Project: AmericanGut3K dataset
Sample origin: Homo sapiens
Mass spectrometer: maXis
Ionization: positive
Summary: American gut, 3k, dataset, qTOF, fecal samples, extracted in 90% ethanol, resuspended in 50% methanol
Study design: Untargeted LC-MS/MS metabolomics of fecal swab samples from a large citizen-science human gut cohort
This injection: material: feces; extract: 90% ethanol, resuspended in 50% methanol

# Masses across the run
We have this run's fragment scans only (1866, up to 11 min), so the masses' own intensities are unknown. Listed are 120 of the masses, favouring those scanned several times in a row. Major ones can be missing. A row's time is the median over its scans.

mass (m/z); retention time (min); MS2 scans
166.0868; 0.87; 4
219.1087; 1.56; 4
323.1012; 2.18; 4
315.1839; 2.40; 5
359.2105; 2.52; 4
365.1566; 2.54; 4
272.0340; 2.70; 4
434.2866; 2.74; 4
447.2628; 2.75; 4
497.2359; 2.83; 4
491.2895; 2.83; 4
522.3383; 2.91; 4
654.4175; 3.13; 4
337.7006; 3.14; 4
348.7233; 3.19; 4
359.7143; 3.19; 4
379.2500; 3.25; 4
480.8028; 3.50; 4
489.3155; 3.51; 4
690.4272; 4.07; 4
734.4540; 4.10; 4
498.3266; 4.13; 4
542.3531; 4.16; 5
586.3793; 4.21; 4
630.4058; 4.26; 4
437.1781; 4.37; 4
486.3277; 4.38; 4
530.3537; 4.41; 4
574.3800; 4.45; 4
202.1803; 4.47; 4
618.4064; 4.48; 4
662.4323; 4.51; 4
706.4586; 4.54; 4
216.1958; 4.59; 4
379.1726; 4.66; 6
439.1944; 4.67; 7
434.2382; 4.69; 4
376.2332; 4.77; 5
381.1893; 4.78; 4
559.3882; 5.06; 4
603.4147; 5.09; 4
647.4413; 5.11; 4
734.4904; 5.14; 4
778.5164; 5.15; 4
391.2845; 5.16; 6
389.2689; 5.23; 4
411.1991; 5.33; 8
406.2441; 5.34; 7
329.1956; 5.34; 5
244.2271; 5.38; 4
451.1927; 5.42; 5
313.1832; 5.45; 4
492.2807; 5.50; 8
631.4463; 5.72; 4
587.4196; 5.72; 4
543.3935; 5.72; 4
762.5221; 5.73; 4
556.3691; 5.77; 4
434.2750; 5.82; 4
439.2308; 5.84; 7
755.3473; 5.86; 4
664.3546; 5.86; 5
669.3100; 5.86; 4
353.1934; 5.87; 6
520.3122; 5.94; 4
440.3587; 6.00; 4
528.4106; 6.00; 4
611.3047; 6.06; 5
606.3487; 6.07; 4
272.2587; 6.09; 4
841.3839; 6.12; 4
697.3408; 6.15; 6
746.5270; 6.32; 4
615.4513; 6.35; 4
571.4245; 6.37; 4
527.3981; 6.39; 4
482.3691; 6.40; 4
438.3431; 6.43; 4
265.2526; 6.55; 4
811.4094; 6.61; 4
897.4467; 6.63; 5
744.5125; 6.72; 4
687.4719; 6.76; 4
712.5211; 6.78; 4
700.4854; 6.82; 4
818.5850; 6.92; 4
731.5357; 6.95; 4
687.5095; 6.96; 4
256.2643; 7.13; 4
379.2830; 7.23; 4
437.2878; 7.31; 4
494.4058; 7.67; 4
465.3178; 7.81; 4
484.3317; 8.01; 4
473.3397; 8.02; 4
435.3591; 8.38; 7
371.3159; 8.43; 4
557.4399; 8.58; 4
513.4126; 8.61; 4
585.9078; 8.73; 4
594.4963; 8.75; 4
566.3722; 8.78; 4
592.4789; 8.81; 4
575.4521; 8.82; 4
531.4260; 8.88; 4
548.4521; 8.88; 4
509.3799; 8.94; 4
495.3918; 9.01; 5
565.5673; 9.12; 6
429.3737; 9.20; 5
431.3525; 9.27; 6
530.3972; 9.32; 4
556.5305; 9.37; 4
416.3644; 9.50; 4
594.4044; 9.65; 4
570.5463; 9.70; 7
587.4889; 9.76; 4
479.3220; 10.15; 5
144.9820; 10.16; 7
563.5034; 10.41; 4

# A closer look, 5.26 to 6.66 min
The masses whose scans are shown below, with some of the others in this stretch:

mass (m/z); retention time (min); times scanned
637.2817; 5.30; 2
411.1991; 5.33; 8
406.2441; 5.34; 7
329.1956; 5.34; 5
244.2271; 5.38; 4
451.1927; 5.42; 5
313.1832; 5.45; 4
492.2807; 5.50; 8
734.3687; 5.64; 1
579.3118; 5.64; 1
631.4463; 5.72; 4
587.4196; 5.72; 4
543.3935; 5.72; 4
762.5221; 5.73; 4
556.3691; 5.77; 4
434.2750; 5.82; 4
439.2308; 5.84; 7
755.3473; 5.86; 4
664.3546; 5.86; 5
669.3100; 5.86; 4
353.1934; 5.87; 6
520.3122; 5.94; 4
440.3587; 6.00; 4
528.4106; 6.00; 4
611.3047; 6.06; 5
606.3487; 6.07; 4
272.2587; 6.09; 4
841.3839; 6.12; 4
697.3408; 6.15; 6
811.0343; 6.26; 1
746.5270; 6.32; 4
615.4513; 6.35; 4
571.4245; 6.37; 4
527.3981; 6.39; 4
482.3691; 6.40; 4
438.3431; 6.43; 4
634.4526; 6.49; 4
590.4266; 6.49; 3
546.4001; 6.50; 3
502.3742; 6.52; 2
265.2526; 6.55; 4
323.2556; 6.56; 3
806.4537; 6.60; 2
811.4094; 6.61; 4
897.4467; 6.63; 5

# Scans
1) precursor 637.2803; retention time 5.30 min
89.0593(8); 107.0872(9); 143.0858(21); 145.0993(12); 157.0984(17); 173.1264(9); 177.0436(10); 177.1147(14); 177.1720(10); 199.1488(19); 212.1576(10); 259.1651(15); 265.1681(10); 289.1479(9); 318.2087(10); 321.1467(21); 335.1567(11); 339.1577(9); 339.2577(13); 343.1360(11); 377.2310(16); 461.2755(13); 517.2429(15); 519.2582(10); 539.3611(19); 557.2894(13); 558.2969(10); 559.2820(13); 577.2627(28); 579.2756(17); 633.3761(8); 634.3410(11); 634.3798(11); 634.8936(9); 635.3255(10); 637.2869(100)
By mass alone: 143.0858 C11H11+, 89.0593 C4H9O2+. No formula scored well. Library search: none.

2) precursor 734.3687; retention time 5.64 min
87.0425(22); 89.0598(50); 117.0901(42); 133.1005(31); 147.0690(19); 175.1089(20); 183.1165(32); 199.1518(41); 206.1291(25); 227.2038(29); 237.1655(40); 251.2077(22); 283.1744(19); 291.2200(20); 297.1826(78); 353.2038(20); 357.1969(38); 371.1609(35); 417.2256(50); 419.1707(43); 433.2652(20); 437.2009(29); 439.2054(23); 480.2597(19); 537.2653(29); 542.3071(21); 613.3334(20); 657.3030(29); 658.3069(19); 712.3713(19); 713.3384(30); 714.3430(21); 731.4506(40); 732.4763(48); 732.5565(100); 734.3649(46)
By mass alone: 89.0598 C4H9O2+. No formula scored well. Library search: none.

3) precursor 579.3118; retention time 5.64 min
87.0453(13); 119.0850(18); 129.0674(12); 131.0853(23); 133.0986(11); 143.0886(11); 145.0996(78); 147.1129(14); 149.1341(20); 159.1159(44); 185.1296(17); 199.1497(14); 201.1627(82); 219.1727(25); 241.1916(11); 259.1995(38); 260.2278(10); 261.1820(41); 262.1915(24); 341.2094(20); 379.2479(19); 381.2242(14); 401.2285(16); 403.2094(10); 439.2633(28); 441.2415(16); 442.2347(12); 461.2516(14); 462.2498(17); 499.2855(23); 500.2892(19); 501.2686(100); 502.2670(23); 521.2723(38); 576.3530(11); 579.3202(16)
By mass alone: 159.1159 C12H15+, 131.0853 C10H11+, 119.0850 C9H11+. No formula scored well. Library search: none.

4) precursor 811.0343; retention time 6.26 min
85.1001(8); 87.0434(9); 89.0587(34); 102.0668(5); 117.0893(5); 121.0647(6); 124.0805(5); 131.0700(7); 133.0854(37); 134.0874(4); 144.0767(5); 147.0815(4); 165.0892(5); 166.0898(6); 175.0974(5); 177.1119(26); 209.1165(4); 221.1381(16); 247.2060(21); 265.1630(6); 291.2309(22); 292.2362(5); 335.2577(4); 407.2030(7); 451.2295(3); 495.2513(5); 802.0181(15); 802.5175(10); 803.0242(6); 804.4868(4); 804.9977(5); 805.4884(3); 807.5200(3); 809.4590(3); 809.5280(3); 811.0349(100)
By mass alone: 89.0587 C4H9O2+, 87.0434 C4H7O2+, 85.1001 C6H13+. No formula scored well. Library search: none.

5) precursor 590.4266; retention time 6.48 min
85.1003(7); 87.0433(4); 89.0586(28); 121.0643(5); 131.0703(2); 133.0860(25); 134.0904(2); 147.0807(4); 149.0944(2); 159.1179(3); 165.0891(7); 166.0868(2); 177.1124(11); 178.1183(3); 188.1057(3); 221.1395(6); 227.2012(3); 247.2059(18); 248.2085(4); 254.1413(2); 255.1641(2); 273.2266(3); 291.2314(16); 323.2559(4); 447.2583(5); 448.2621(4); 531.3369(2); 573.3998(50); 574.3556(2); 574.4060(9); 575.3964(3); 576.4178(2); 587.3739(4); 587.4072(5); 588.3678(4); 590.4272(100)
Ion C31H60NO9+, likely [M+NH4]+ of C31H56O9; structure open.
Annotated peaks:
m/z 85.1003 C6H13+
m/z 87.0433 C4H7O2+
m/z 121.0643 C8H9O+
m/z 131.0703 C6H11O3+
m/z 147.0807 C10H11O+
m/z 166.0868 C9H12NO2+
m/z 188.1057 C12H14NO+
m/z 227.2012 C14H27O2+
m/z 247.2059 C17H27O+
m/z 291.2314 C19H31O2+
m/z 323.2559 C20H35O3+
m/z 447.2583 C22H39O9+
m/z 573.3998 C31H57O9+ (loss of NH3)
m/z 590.4272 C31H60NO9+ precursor
Chance of each structure for C31H56O9 [M+NH4]+:
0.19 CCCCCCC(C)(C)c1ccc(OCCOCCOCCOCCOCCOCCOCCOCCO)cc1
0.18 CCCCCCCCCc1ccc(OCCOCCOCCOCCOCCOCCOCCOCCO)cc1
0.63 none of these

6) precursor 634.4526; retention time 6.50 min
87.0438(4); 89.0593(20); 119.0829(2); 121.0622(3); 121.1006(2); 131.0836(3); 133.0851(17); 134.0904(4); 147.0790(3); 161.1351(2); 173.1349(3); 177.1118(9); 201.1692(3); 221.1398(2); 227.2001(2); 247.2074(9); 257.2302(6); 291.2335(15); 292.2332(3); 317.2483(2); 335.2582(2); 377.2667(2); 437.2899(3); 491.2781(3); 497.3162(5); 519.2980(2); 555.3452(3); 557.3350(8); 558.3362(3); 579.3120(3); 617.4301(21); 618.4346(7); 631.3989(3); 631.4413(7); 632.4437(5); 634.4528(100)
The ion is C33H64NO10+. This scan alone may not settle the call.

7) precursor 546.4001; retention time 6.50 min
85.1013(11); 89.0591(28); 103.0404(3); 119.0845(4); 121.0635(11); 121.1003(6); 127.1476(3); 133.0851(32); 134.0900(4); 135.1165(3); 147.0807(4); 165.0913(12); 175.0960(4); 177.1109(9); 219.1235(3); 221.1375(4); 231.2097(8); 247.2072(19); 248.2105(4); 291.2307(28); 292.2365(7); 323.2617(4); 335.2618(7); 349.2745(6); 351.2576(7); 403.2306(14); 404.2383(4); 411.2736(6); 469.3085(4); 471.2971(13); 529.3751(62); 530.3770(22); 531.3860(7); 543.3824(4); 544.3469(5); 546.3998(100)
Ion C29H56NO8+, likely [M+NH4]+ of C29H52O8; structure open.
Annotated peaks:
m/z 85.1013 C6H13+
m/z 119.0845 C9H11+
m/z 121.1003 C9H13+
m/z 127.1476 C9H19+
m/z 135.1165 C10H15+
m/z 147.0807 C10H11O+
m/z 165.0913 C10H13O2+
m/z 175.0960 C8H15O4+
m/z 219.1235 C10H19O5+
m/z 231.2097 C17H27+
m/z 291.2307 C19H31O2+
m/z 403.2306 C20H35O8+
m/z 529.3751 C29H53O8+ (loss of NH3)
m/z 546.3998 C29H56NO8+ precursor
Chance of each structure for C29H52O8 [M+NH4]+:
0.21 CCCCCCC(C)(C)c1ccc(OCCOCCOCCOCCOCCOCCOCCO)cc1
0.12 CCCCCCCCCc1ccc(OCCOCCOCCOCCOCCOCCOCCO)cc1
0.67 none of these

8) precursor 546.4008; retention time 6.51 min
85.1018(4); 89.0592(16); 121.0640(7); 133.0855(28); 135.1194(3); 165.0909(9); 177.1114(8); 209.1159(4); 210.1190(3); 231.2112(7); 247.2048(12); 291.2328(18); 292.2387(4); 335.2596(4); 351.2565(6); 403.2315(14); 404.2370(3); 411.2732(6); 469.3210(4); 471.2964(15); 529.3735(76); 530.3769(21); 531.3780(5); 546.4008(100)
Ion C29H56NO8+, likely [M+NH4]+ of C29H52O8; structure open.
Annotated peaks:
m/z 85.1018 C6H13+
m/z 121.0640 C8H9O+
m/z 165.0909 C10H13O2+
m/z 209.1159 C12H17O3+
m/z 231.2112 C17H27+
m/z 247.2048 C17H27O+
m/z 291.2328 C19H31O2+
m/z 403.2315 C20H35O8+
m/z 529.3735 C29H53O8+ (loss of NH3)
m/z 546.4008 C29H56NO8+ precursor
Chance of each structure for C29H52O8 [M+NH4]+:
0.21 CCCCCCC(C)(C)c1ccc(OCCOCCOCCOCCOCCOCCOCCO)cc1
0.12 CCCCCCCCCc1ccc(OCCOCCOCCOCCOCCOCCOCCO)cc1
0.67 none of these

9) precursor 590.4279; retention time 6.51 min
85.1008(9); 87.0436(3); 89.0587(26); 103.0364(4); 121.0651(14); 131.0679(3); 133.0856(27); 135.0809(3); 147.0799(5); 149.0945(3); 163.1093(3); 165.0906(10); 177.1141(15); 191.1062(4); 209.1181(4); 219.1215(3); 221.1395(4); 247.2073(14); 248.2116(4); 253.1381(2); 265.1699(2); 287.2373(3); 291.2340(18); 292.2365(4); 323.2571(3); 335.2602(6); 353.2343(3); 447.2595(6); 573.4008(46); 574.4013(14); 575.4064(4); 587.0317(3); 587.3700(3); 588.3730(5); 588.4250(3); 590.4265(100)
Ion formula probably C31H60NO9+.
Annotated peaks:
m/z 85.1008 C6H13+
m/z 87.0436 C4H7O2+
m/z 121.0651 C8H9O+
m/z 135.0809 C9H11O+
m/z 147.0799 C10H11O+
m/z 165.0906 C10H13O2+
m/z 191.1062 C12H15O2+
m/z 209.1181 C12H17O3+
m/z 219.1215 C10H19O5+
m/z 287.2373 C20H31O+
m/z 323.2571 C20H35O3+
m/z 447.2595 C22H39O9+
m/z 573.4008 C31H57O9+ (loss of NH3)
m/z 590.4265 C31H60NO9+ precursor

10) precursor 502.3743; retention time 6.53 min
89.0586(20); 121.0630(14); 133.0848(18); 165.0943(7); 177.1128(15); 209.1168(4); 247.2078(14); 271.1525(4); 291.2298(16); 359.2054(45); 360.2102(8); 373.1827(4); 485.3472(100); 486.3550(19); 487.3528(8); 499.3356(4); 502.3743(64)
Ion C27H52NO7+, likely [M+NH4]+ of C27H48O7; structure open.
Annotated peaks:
m/z 209.1168 C12H17O3+
m/z 271.1525 C14H23O5+
m/z 359.2054 C18H31O7+
m/z 485.3472 C27H49O7+ (loss of NH3)
m/z 502.3743 C27H52NO7+ precursor
Chance of each structure for C27H48O7 [M+NH4]+:
0.50 CCCCCCC(C)(C)c1ccc(OCCOCCOCCOCCOCCOCCO)cc1
0.50 none of these

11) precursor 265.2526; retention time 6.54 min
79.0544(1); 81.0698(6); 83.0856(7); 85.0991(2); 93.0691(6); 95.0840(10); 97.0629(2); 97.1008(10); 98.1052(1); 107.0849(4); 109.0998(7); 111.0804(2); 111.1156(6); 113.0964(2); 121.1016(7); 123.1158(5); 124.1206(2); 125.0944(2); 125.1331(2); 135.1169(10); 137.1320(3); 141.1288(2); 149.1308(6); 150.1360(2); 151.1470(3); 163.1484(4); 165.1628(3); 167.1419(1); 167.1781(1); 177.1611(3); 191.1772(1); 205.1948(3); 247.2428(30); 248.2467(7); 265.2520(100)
The ion is C18H33O+. Class: Fatty Acyls.
Annotated peaks:
m/z 79.0544 C6H7+
m/z 81.0698 C6H9+
m/z 83.0856 C6H11+
m/z 93.0691 C7H9+
m/z 97.1008 C7H13+
m/z 107.0849 C8H11+
m/z 111.0804 C7H11O+
m/z 111.1156 C8H15+
m/z 113.0964 C7H13O+
m/z 121.1016 C9H13+
m/z 123.1158 C9H15+
m/z 125.1331 C9H17+
m/z 135.1169 C10H15+
m/z 137.1320 C10H17+
m/z 151.1470 C11H19+
m/z 163.1484 C12H19+
m/z 165.1628 C12H21+
m/z 167.1419 C11H19O+ (loss of C7H14)
m/z 167.1781 C12H23+ (loss of C6H10O)
m/z 205.1948 C15H25+ (loss of C3H8O)
m/z 247.2428 C18H31+ (loss of H2O)
m/z 265.2520 C18H33O+ precursor

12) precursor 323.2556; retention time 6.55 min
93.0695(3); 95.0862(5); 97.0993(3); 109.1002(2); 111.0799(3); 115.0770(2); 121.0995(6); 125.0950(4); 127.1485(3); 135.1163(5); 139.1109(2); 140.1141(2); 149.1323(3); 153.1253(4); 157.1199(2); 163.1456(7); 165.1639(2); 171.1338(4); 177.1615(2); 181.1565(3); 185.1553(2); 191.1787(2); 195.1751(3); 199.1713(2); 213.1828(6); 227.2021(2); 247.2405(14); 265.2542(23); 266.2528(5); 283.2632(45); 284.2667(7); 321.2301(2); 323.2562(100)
Ion formula probably C18H36NaO3+.
Annotated peaks:
m/z 93.0695 C7H9+
m/z 95.0862 C7H11+
m/z 109.1002 C8H13+
m/z 111.0799 C7H11O+
m/z 125.0950 C8H13O+
m/z 127.1485 C9H19+
m/z 135.1163 C10H15+
m/z 139.1109 C9H15O+
m/z 149.1323 C11H17+
m/z 153.1253 C8H18NaO+
m/z 165.1639 C12H21+
m/z 181.1565 C10H22NaO+
m/z 195.1751 C13H23O+
m/z 283.2632 C18H35O2+ (loss of HNaO)
m/z 323.2562 C18H36NaO3+ precursor

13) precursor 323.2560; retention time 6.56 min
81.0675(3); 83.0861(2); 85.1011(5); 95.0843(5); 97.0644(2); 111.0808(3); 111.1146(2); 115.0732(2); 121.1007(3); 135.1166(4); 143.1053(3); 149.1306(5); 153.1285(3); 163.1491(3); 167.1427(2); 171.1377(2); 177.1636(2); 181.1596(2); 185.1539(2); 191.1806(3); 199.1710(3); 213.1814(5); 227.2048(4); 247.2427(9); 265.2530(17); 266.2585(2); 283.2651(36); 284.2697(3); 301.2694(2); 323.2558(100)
Ion formula probably C18H36NaO3+.

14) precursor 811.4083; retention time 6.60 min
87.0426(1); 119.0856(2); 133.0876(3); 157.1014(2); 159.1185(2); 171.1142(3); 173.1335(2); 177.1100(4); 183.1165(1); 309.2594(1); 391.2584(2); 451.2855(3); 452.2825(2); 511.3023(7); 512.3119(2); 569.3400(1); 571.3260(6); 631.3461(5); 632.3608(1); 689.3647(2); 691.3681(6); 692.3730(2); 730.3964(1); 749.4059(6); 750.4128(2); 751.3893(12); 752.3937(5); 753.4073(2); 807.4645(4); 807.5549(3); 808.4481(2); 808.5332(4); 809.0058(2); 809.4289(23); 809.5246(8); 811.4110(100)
Ion formula probably C39H64NaO16+. This scan alone may not settle the call.

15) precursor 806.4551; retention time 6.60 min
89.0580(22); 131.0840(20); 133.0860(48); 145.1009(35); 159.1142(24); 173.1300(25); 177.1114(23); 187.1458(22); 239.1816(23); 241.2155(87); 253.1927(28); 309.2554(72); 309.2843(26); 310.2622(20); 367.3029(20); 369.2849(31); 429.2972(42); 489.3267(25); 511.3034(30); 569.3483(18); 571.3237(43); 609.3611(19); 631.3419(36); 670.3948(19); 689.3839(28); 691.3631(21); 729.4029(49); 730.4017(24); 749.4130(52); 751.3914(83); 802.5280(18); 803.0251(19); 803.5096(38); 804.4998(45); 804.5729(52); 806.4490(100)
Ion formula probably C39H68NO16+. This scan alone may not settle the call.
Annotated peaks:
m/z 145.1009 C11H13+
m/z 241.2155 C15H29O2+
m/z 309.2554 C23H33+
m/z 429.2972 C27H41O4+
m/z 569.3483 C27H53O12+
m/z 609.3611 C33H53O10+
m/z 670.3948 C38H56NO9+
m/z 689.3839 C38H57O11+
m/z 691.3631 C37H55O12+
m/z 729.4029 C37H61O14+ (loss of C2H7NO2)
m/z 730.4017 C36H60NO14+ (loss of C3H8O2)
m/z 749.4130 C36H63NO15+•
m/z 806.4490 C39H68NO16+ precursor

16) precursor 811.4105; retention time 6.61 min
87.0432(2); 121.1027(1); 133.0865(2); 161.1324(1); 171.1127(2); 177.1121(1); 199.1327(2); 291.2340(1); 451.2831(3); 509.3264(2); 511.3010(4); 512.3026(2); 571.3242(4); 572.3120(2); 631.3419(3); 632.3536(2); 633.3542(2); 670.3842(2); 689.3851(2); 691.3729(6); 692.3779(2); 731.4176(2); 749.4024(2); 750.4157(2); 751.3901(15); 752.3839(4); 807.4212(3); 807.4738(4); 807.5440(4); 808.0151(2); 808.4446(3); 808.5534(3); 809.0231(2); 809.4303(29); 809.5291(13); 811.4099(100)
Ion formula probably C39H64NaO16+. This scan alone may not settle the call.

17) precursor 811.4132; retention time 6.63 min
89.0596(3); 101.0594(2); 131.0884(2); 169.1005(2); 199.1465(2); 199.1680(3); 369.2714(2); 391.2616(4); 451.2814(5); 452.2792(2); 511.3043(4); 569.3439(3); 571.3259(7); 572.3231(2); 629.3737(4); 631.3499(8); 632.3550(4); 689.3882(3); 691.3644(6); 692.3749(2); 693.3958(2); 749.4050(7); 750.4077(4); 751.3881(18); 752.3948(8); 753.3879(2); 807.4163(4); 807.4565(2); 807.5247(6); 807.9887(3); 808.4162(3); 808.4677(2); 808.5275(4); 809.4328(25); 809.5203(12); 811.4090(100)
Ion formula probably C39H64NaO16+. This scan alone may not settle the call.
Annotated peaks:
m/z 89.0596 C4H9O2+
m/z 101.0594 C5H9O2+
m/z 169.1005 C13H13+
m/z 199.1680 C12H23O2+
m/z 451.2814 C27H40NaO4+
m/z 511.3043 C29H44NaO6+
m/z 569.3439 C32H50NaO7+
m/z 571.3259 C31H48NaO8+
m/z 629.3737 C29H57O14+
m/z 631.3499 C28H55O15+
m/z 749.4050 C38H62NaO13+ (loss of CH2O3)
m/z 811.4090 C39H64NaO16+ precursor

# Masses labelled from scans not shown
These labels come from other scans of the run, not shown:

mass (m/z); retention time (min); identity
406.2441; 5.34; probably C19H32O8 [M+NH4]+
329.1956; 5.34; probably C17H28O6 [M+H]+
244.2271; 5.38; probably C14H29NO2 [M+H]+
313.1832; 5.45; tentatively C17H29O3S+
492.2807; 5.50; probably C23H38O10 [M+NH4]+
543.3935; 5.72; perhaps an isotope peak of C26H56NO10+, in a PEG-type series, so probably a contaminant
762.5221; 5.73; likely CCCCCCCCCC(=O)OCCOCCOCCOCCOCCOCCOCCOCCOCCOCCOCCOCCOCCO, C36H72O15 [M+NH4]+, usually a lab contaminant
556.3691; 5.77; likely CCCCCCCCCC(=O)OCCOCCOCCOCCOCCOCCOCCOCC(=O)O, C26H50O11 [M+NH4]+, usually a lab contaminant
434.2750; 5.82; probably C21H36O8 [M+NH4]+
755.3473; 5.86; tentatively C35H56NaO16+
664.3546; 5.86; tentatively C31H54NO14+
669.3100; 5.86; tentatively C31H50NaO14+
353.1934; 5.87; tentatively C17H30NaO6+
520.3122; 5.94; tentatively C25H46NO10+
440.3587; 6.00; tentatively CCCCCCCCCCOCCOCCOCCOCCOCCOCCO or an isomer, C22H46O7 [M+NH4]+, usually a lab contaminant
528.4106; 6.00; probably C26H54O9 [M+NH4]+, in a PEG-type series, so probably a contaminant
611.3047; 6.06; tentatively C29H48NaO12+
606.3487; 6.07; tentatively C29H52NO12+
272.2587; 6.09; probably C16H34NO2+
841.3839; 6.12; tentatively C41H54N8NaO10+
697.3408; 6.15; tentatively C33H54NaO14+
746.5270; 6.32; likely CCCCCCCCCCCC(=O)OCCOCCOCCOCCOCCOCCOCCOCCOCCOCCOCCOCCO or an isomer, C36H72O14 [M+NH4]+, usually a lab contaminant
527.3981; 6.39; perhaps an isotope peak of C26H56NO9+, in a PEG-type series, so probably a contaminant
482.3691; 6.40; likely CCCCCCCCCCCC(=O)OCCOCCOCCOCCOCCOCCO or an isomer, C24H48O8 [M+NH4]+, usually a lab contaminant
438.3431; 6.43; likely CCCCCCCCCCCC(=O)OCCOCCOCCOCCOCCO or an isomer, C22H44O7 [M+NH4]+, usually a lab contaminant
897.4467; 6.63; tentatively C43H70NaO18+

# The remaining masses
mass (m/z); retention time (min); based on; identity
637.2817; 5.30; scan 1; no label
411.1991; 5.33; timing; probably [M+Na]+ of the molecule that gives 406.2441 (C19H32O8)
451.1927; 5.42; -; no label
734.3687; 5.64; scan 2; no label
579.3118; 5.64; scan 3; no label
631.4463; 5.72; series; likely a PEG-type polymer or detergent, one of a series 44.026 Da apart in neutral mass
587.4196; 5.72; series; likely a PEG-type polymer or detergent, one of a series 44.026 Da apart in neutral mass
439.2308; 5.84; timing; probably [M+Na]+ of the molecule that gives 434.2750 (C21H36O8)
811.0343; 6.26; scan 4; no label
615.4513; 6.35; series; likely a PEG-type polymer or detergent, one of a series 44.026 Da apart in neutral mass
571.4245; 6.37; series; likely a PEG-type polymer or detergent, one of a series 44.026 Da apart in neutral mass
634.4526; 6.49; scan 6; probably C33H64NO10+, in a PEG-type series, so probably a contaminant
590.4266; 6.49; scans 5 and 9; probably C31H56O9 [M+NH4]+, in a PEG-type series, so probably a contaminant
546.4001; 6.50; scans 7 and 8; probably C29H52O8 [M+NH4]+, in a PEG-type series, so probably a contaminant
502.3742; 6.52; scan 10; probably C27H48O7 [M+NH4]+, in a PEG-type series, so probably a contaminant
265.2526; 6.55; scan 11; C18H33O+
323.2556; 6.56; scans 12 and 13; tentatively C18H36NaO3+
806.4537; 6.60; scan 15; tentatively C39H68NO16+
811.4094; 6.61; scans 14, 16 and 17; tentatively C39H64NaO16+

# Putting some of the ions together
- At 5.34 min, 2 masses probably come from one molecule, C19H32O8: 406.2441 [M+NH4]+ and 411.1991 [M+Na]+.
- At 5.82 min, 2 masses probably come from one molecule, C21H36O8: 434.2750 [M+NH4]+ and 439.2308 [M+Na]+.